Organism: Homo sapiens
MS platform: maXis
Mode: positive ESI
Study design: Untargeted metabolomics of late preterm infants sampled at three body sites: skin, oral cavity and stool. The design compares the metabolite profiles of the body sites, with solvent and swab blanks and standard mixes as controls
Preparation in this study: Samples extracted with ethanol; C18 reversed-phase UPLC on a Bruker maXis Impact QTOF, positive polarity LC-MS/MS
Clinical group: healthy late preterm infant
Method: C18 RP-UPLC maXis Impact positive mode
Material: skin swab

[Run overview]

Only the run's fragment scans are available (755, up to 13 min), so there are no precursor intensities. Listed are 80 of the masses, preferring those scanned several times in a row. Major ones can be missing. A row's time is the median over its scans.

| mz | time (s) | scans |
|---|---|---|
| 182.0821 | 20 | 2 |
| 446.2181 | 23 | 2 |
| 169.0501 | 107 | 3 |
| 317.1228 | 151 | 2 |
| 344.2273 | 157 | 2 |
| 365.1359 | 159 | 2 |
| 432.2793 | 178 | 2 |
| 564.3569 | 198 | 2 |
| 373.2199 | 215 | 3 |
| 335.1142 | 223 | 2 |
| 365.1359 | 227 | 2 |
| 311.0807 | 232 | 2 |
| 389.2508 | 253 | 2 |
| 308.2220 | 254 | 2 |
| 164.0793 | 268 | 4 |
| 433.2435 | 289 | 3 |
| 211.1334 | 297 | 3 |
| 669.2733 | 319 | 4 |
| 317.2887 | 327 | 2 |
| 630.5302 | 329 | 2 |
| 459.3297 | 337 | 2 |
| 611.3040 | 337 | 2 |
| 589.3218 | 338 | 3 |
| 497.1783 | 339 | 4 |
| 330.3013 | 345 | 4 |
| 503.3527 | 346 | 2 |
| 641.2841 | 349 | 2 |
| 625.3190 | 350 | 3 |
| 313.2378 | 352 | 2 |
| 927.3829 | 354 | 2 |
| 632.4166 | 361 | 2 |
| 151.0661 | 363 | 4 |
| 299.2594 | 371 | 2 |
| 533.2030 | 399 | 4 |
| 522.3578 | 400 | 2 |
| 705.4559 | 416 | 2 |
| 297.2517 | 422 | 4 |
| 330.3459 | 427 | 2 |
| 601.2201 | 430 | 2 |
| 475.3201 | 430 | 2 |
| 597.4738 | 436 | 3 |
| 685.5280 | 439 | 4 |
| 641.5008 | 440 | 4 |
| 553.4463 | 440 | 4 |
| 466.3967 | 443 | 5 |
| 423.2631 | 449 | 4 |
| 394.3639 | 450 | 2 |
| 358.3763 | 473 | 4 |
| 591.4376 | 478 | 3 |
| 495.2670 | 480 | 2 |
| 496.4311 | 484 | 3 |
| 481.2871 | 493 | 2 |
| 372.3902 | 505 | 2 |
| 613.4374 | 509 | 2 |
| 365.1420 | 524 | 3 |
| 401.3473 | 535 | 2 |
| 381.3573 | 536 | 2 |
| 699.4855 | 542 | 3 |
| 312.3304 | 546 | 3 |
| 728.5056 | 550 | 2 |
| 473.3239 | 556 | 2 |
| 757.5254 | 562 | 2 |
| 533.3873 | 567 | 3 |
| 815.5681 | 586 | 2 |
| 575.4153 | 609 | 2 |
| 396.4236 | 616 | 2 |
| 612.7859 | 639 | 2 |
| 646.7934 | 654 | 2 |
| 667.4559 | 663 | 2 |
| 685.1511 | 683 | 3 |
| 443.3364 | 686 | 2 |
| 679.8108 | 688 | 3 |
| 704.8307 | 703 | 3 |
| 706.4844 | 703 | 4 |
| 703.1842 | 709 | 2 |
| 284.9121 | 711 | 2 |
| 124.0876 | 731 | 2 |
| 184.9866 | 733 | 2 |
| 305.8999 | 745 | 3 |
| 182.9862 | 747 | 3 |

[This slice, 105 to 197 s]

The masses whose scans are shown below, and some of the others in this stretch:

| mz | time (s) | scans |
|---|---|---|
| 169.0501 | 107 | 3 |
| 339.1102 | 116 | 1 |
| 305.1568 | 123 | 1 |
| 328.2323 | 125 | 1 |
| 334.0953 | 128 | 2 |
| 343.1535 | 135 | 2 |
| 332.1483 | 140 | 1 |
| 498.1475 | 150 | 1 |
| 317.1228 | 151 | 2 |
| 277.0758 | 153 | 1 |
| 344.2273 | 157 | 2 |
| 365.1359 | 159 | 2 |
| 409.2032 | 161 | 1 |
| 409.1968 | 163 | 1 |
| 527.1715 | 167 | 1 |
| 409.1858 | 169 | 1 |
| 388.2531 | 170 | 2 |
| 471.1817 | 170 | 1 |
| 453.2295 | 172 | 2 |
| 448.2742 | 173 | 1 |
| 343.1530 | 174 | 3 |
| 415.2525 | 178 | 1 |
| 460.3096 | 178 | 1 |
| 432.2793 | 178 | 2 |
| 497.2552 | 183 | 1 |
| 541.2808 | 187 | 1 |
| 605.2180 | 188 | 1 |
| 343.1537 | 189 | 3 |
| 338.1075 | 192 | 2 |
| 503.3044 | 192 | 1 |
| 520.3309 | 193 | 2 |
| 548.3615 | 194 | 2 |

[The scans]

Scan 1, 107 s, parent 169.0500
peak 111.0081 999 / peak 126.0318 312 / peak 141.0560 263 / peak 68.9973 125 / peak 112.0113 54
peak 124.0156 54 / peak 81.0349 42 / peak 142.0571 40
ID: [M+H]+ of C8H8O4; best candidate, uncertain: 2,6-Dimethoxyquinone, COC1=CC(=O)C=C(OC)C1=O. Estimated probability 0.60.
Peak assignments:
- 68.9973: C3HO2+
- 81.0349: C5H5O+
- 111.0081: C5H3O3+
- 141.0560: C7H9O3+
Candidates for C8H8O4 [M+H]+, with the chance of each:
- 2,6-Dimethoxyquinone, COC1=CC(=O)C=C(OC)C1=O, p=60%
- 2,5-Dimethoxy-1,4-benzoquinone, COC1=CC(=O)C(OC)=CC1=O, p=14%
- 4,5-dimethoxycyclohexa-3,5-diene-1,2-dione, COC1=CC(=O)C(=O)C=C1OC, p=5%
- 3,5-dimethoxycyclohexa-3,5-diene-1,2-dione, COC1=CC(=O)C(=O)C(OC)=C1, p=4%
- none of these, p=17%

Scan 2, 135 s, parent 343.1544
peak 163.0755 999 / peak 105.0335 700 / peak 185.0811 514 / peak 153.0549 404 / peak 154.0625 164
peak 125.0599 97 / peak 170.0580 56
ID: [M+H]+ of C20H22O5; probably Di(propylene glycol) dibenzoate, CC(COCC(C)OC(=O)c1ccccc1)OC(=O)c1ccccc1 or a near isomer. Estimated probability 0.74.
Peak assignments:
- 105.0335: C7H5O+
- 125.0599: C7H9O2+
- 153.0549: C8H9O3+
- 163.0755: C10H11O2+
- 185.0811: C9H13O4+
Candidates for C20H22O5 [M+H]+, with the chance of each:
- Di(propylene glycol) dibenzoate, CC(COCC(C)OC(=O)c1ccccc1)OC(=O)c1ccccc1, p=41%
- 2-(2-benzoyloxypropoxy)propyl benzoate, CC(COC(=O)c1ccccc1)OCC(C)OC(=O)c1ccccc1, p=19%
- 3-(3-benzoyloxypropoxy)propyl benzoate, O=C(OCCCOCCCOC(=O)c1ccccc1)c1ccccc1, p=9%
- 2-(1-benzoyloxypropan-2-yloxy)propyl benzoate, CC(COC(=O)c1ccccc1)OC(C)COC(=O)c1ccccc1, p=7%
- none of these, p=24%

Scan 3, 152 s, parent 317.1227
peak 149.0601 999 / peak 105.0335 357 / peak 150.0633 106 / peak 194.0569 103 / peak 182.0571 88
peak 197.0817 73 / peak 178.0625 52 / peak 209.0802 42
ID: C14H21O8+; most likely C14H20O8 as [M+H]+. No structure assigned. Estimated probability 0.82.
Peak assignments:
- 105.0335: C7H5O+
- 149.0601: C9H9O2+
- 197.0817: C10H13O4+
- 209.0802: C11H13O4+

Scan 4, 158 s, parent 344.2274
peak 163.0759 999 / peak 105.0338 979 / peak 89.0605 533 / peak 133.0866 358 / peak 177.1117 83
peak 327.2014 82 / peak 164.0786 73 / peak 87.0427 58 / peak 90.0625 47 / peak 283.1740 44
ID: [M+NH4]+ of C14H30O8, probably heptaethylene glycol, OCCOCCOCCOCCOCCOCCOCCO. Estimated probability 0.89. Likely class: Organooxygen compounds.
Peak assignments:
- 87.0427: C4H7O2+
- 89.0605: C4H9O2+ from *CCOCCO
- 105.0338: C7H5O+
- 133.0866: C6H13O3+ from *CCOCCOCCO
- 163.0759: C10H11O2+
- 177.1117: C8H17O4+ from *CCOCCOCCOCCO
- 283.1740: C12H27O7+ from *OCCOCCOCCOCCOCCOCCO
- 327.2014: C14H31O8+
Candidates for C14H30O8 [M+NH4]+, with the chance of each:
- heptaethylene glycol, OCCOCCOCCOCCOCCOCCOCCO, p=89%
- none of these, p=11%

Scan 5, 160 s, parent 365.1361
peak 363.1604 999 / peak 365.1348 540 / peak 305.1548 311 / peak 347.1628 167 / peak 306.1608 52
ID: Ion formula probably C20H22NaO5+. Another ion of the same compound would help confirm this. Much of the strong signal is not assigned to this ion.

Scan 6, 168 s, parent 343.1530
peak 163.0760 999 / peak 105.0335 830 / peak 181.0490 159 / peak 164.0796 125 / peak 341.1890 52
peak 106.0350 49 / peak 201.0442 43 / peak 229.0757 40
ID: [M+H]+ of C20H22O5; best candidate, uncertain: Di(propylene glycol) dibenzoate, CC(COCC(C)OC(=O)c1ccccc1)OC(=O)c1ccccc1. Estimated probability 0.60.
Peak assignments:
- 105.0335: C7H5O+
- 163.0760: C10H11O2+
- 181.0490: C9H9O4+
Candidates for C20H22O5 [M+H]+, with the chance of each:
- Di(propylene glycol) dibenzoate, CC(COCC(C)OC(=O)c1ccccc1)OC(=O)c1ccccc1, p=60%
- 2-(2-benzoyloxypropoxy)propyl benzoate, CC(COC(=O)c1ccccc1)OCC(C)OC(=O)c1ccccc1, p=11%
- 3-(3-benzoyloxypropoxy)propyl benzoate, O=C(OCCCOCCCOC(=O)c1ccccc1)c1ccccc1, p=10%
- 2-(1-benzoyloxypropan-2-yloxy)propyl benzoate, CC(COC(=O)c1ccccc1)OC(C)COC(=O)c1ccccc1, p=9%
- none of these, p=10%

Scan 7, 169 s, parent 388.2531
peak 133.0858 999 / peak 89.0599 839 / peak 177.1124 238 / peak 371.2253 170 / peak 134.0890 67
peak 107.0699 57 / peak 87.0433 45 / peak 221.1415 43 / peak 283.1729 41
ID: [M+NH4]+ of C16H34O9, probably Octaethylene glycol, OCCOCCOCCOCCOCCOCCOCCOCCO. Estimated probability 0.89. Likely class: Organooxygen compounds.
Peak assignments:
- 87.0433: C4H7O2+
- 89.0599: C4H9O2+ from *CCOCCO
- 107.0699: C4H11O3+ from *OCCOCCO
- 133.0858: C6H13O3+ from *CCOCCOCCO
- 177.1124: C8H17O4+ from *CCOCCOCCOCCO
- 283.1729: C12H27O7+ from *OCCOCCOCCOCCOCCOCCO
- 371.2253: C16H35O9+
Candidates for C16H34O9 [M+NH4]+, with the chance of each:
- Octaethylene glycol, OCCOCCOCCOCCOCCOCCOCCOCCO, p=89%
- none of these, p=11%

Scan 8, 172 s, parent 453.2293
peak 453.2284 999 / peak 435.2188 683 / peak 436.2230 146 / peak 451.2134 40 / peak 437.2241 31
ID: C19H34N4NaO7+; most likely C19H34N4O7 as [M+Na]+. No structure assigned. Another ion of the same compound would help confirm this. Estimated probability 0.76.
Peak assignments:
- 435.2188: C19H32N4NaO6+
- 453.2284: precursor

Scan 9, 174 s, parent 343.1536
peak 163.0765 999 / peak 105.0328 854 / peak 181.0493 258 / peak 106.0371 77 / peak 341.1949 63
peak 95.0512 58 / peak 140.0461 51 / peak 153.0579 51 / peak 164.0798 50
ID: [M+H]+ of C20H22O5; best candidate, uncertain: Di(propylene glycol) dibenzoate, CC(COCC(C)OC(=O)c1ccccc1)OC(=O)c1ccccc1. Estimated probability 0.59. Likely class: Benzene and substituted derivatives.
Peak assignments:
- 95.0512: C6H7O+
- 105.0328: C7H5O+
- 163.0765: C10H11O2+
- 181.0493: C9H9O4+
Candidates for C20H22O5 [M+H]+, with the chance of each:
- Di(propylene glycol) dibenzoate, CC(COCC(C)OC(=O)c1ccccc1)OC(=O)c1ccccc1, p=59%
- 2-(2-benzoyloxypropoxy)propyl benzoate, CC(COC(=O)c1ccccc1)OCC(C)OC(=O)c1ccccc1, p=11%
- 3-(3-benzoyloxypropoxy)propyl benzoate, O=C(OCCCOCCCOC(=O)c1ccccc1)c1ccccc1, p=10%
- 2-(1-benzoyloxypropan-2-yloxy)propyl benzoate, CC(COC(=O)c1ccccc1)OC(C)COC(=O)c1ccccc1, p=9%
- none of these, p=11%

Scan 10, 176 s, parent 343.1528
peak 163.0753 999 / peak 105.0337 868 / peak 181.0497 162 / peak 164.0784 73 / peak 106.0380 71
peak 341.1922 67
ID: [M+H]+ of C20H22O5; best candidate, uncertain: Di(propylene glycol) dibenzoate, CC(COCC(C)OC(=O)c1ccccc1)OC(=O)c1ccccc1. Estimated probability 0.60.
Peak assignments:
- 105.0337: C7H5O+
- 163.0753: C10H11O2+
- 181.0497: C9H9O4+
Candidates for C20H22O5 [M+H]+, with the chance of each:
- Di(propylene glycol) dibenzoate, CC(COCC(C)OC(=O)c1ccccc1)OC(=O)c1ccccc1, p=60%
- 2-(2-benzoyloxypropoxy)propyl benzoate, CC(COC(=O)c1ccccc1)OCC(C)OC(=O)c1ccccc1, p=11%
- 3-(3-benzoyloxypropoxy)propyl benzoate, O=C(OCCCOCCCOC(=O)c1ccccc1)c1ccccc1, p=10%
- 2-(1-benzoyloxypropan-2-yloxy)propyl benzoate, CC(COC(=O)c1ccccc1)OC(C)COC(=O)c1ccccc1, p=9%
- none of these, p=10%

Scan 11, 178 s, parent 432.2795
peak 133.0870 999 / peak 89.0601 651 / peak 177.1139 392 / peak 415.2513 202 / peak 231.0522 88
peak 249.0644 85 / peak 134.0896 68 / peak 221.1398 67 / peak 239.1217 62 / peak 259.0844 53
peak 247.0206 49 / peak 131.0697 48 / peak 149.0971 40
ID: [M+NH4]+ of C18H38O10, probably Nonaethylene glycol, OCCOCCOCCOCCOCCOCCOCCOCCOCCO. Estimated probability 0.86.
Peak assignments:
- 89.0601: C4H9O2+ from *CCOCCO
- 131.0697: C6H11O3+
- 133.0870: C6H13O3+ from *CCOCCOCCO
- 149.0971: C10H13O+
- 177.1139: C8H17O4+ from *CCOCCOCCOCCO
- 221.1398: C10H21O5+ from *CCOCCOCCOCCOCCO
- 415.2513: C18H39O10+
Candidates for C18H38O10 [M+NH4]+, with the chance of each:
- Nonaethylene glycol, OCCOCCOCCOCCOCCOCCOCCOCCOCCO, p=86%
- none of these, p=14%

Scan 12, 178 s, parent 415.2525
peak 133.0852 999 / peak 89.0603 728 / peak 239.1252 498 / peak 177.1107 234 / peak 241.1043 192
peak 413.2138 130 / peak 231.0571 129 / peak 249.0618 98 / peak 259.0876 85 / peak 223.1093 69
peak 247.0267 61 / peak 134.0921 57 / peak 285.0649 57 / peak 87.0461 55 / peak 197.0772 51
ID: Elutes with scan 11, and together they fit one molecule, C18H38O10, as [M+NH4]+ there and [M+H]+ here. [M+H]+ of C18H38O10, probably Nonaethylene glycol, OCCOCCOCCOCCOCCOCCOCCOCCOCCO. Estimated probability 0.75. Likely class: Organooxygen compounds.
Peak assignments:
- 87.0461: C4H7O2+
- 89.0603: C4H9O2+ from *CCOCCO
- 133.0852: C6H13O3+ from *CCOCCOCCO
- 177.1107: C8H17O4+ from *CCOCCOCCOCCO
Candidates for C18H38O10 [M+H]+, with the chance of each:
- Nonaethylene glycol, OCCOCCOCCOCCOCCOCCOCCOCCOCCO, p=75%
- none of these, p=25%

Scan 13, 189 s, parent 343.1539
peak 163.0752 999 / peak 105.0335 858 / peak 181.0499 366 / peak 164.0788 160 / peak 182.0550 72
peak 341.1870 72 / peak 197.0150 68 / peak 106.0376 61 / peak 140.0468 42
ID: [M+H]+ of C20H22O5; best candidate, uncertain: Di(propylene glycol) dibenzoate, CC(COCC(C)OC(=O)c1ccccc1)OC(=O)c1ccccc1. Estimated probability 0.59. Likely class: Benzene and substituted derivatives.
Peak assignments:
- 105.0335: C7H5O+
- 163.0752: C10H11O2+
- 181.0499: C9H9O4+
Candidates for C20H22O5 [M+H]+, with the chance of each:
- Di(propylene glycol) dibenzoate, CC(COCC(C)OC(=O)c1ccccc1)OC(=O)c1ccccc1, p=59%
- 2-(2-benzoyloxypropoxy)propyl benzoate, CC(COC(=O)c1ccccc1)OCC(C)OC(=O)c1ccccc1, p=11%
- 3-(3-benzoyloxypropoxy)propyl benzoate, O=C(OCCCOCCCOC(=O)c1ccccc1)c1ccccc1, p=10%
- 2-(1-benzoyloxypropan-2-yloxy)propyl benzoate, CC(COC(=O)c1ccccc1)OC(C)COC(=O)c1ccccc1, p=9%
- none of these, p=11%

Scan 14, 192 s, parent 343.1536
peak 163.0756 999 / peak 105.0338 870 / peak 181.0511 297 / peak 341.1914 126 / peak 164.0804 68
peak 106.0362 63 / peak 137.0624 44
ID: [M+H]+ of C20H22O5; best candidate, uncertain: Di(propylene glycol) dibenzoate, CC(COCC(C)OC(=O)c1ccccc1)OC(=O)c1ccccc1. Estimated probability 0.59. Likely class: Benzene and substituted derivatives.
Peak assignments:
- 105.0338: C7H5O+
- 163.0756: C10H11O2+
- 181.0511: C9H9O4+
Candidates for C20H22O5 [M+H]+, with the chance of each:
- Di(propylene glycol) dibenzoate, CC(COCC(C)OC(=O)c1ccccc1)OC(=O)c1ccccc1, p=59%
- 2-(2-benzoyloxypropoxy)propyl benzoate, CC(COC(=O)c1ccccc1)OCC(C)OC(=O)c1ccccc1, p=11%
- 3-(3-benzoyloxypropoxy)propyl benzoate, O=C(OCCCOCCCOC(=O)c1ccccc1)c1ccccc1, p=10%
- 2-(1-benzoyloxypropan-2-yloxy)propyl benzoate, CC(COC(=O)c1ccccc1)OC(C)COC(=O)c1ccccc1, p=9%
- none of these, p=11%

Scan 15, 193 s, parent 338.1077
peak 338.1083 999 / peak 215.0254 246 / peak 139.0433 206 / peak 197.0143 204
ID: Ion formula probably C18H18NaO5+. What was isolated is the M+1 isotope of that ion.

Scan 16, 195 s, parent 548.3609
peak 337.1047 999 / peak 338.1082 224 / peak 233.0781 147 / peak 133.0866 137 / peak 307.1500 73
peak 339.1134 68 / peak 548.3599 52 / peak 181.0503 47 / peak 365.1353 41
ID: Ion formula probably C24H54NO12+. A better scan would help confirm this. Much of the strong signal is not assigned to this ion.

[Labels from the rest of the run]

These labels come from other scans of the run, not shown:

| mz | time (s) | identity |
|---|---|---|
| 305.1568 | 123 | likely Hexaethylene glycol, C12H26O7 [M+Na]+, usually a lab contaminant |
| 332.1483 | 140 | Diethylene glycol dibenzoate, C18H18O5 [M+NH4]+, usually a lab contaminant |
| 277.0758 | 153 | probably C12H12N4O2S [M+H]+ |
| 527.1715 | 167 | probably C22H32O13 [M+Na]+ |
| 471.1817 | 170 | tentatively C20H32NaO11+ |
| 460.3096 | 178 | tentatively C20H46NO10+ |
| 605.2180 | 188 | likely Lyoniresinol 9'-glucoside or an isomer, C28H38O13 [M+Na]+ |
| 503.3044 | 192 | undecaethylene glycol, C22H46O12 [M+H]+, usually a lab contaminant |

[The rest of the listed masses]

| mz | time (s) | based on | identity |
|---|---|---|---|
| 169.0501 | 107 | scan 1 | tentatively 2,6-Dimethoxyquinone, C8H8O4 [M+H]+ |
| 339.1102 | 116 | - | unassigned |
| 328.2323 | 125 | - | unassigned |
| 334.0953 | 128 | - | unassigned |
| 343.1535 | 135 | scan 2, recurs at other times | likely Di(propylene glycol) dibenzoate or an isomer, C20H22O5 [M+H]+, usually a lab contaminant (perhaps background, or a peak's tail) |
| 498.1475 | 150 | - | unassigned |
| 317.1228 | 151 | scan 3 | probably C14H20O8 [M+H]+ |
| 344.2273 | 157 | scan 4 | likely heptaethylene glycol, C14H30O8 [M+NH4]+, usually a lab contaminant |
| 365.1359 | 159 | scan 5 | tentatively C20H22NaO5+ (the spectrum may be mixed) |
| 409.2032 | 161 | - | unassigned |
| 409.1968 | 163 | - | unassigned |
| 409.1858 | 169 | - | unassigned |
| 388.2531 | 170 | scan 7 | likely Octaethylene glycol, C16H34O9 [M+NH4]+, usually a lab contaminant |
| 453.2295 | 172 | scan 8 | probably C19H34N4O7 [M+Na]+ |
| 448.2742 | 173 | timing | probably [M+NH4]+ of the molecule that gives 453.2295 (C19H34N4O7) |
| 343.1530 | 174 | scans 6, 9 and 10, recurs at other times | tentatively Di(propylene glycol) dibenzoate, C20H22O5 [M+H]+, usually a lab contaminant (perhaps background, or a peak's tail) |
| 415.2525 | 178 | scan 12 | likely Nonaethylene glycol, C18H38O10 [M+H]+, usually a lab contaminant |
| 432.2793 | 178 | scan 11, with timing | probably [M+NH4]+ of the molecule that gives 415.2525 (likely Nonaethylene glycol), usually a lab contaminant |
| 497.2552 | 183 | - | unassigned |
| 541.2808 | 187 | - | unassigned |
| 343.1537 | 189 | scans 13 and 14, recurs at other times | tentatively Di(propylene glycol) dibenzoate, C20H22O5 [M+H]+, usually a lab contaminant (perhaps background, or a peak's tail) |
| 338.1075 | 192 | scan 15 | perhaps an isotope peak of C18H18NaO5+ |
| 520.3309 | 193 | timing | probably [M+NH4]+ of the molecule that gives 503.3044 (undecaethylene glycol), usually a lab contaminant |
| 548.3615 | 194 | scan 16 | tentatively C24H54NO12+ (the spectrum may be mixed) |

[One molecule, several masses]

- At 172 s, 2 masses probably come from one molecule, C19H34N4O7: 453.2295 [M+Na]+ and 448.2742 [M+NH4]+.
- At 178 s, 2 masses probably come from one molecule, likely Nonaethylene glycol (C18H38O10), usually a lab contaminant: 415.2525 [M+H]+ and 432.2793 [M+NH4]+.
- At 192 s, 2 masses probably come from one molecule, undecaethylene glycol (C22H46O12), usually a lab contaminant: 503.3044 [M+H]+ and 520.3309 [M+NH4]+.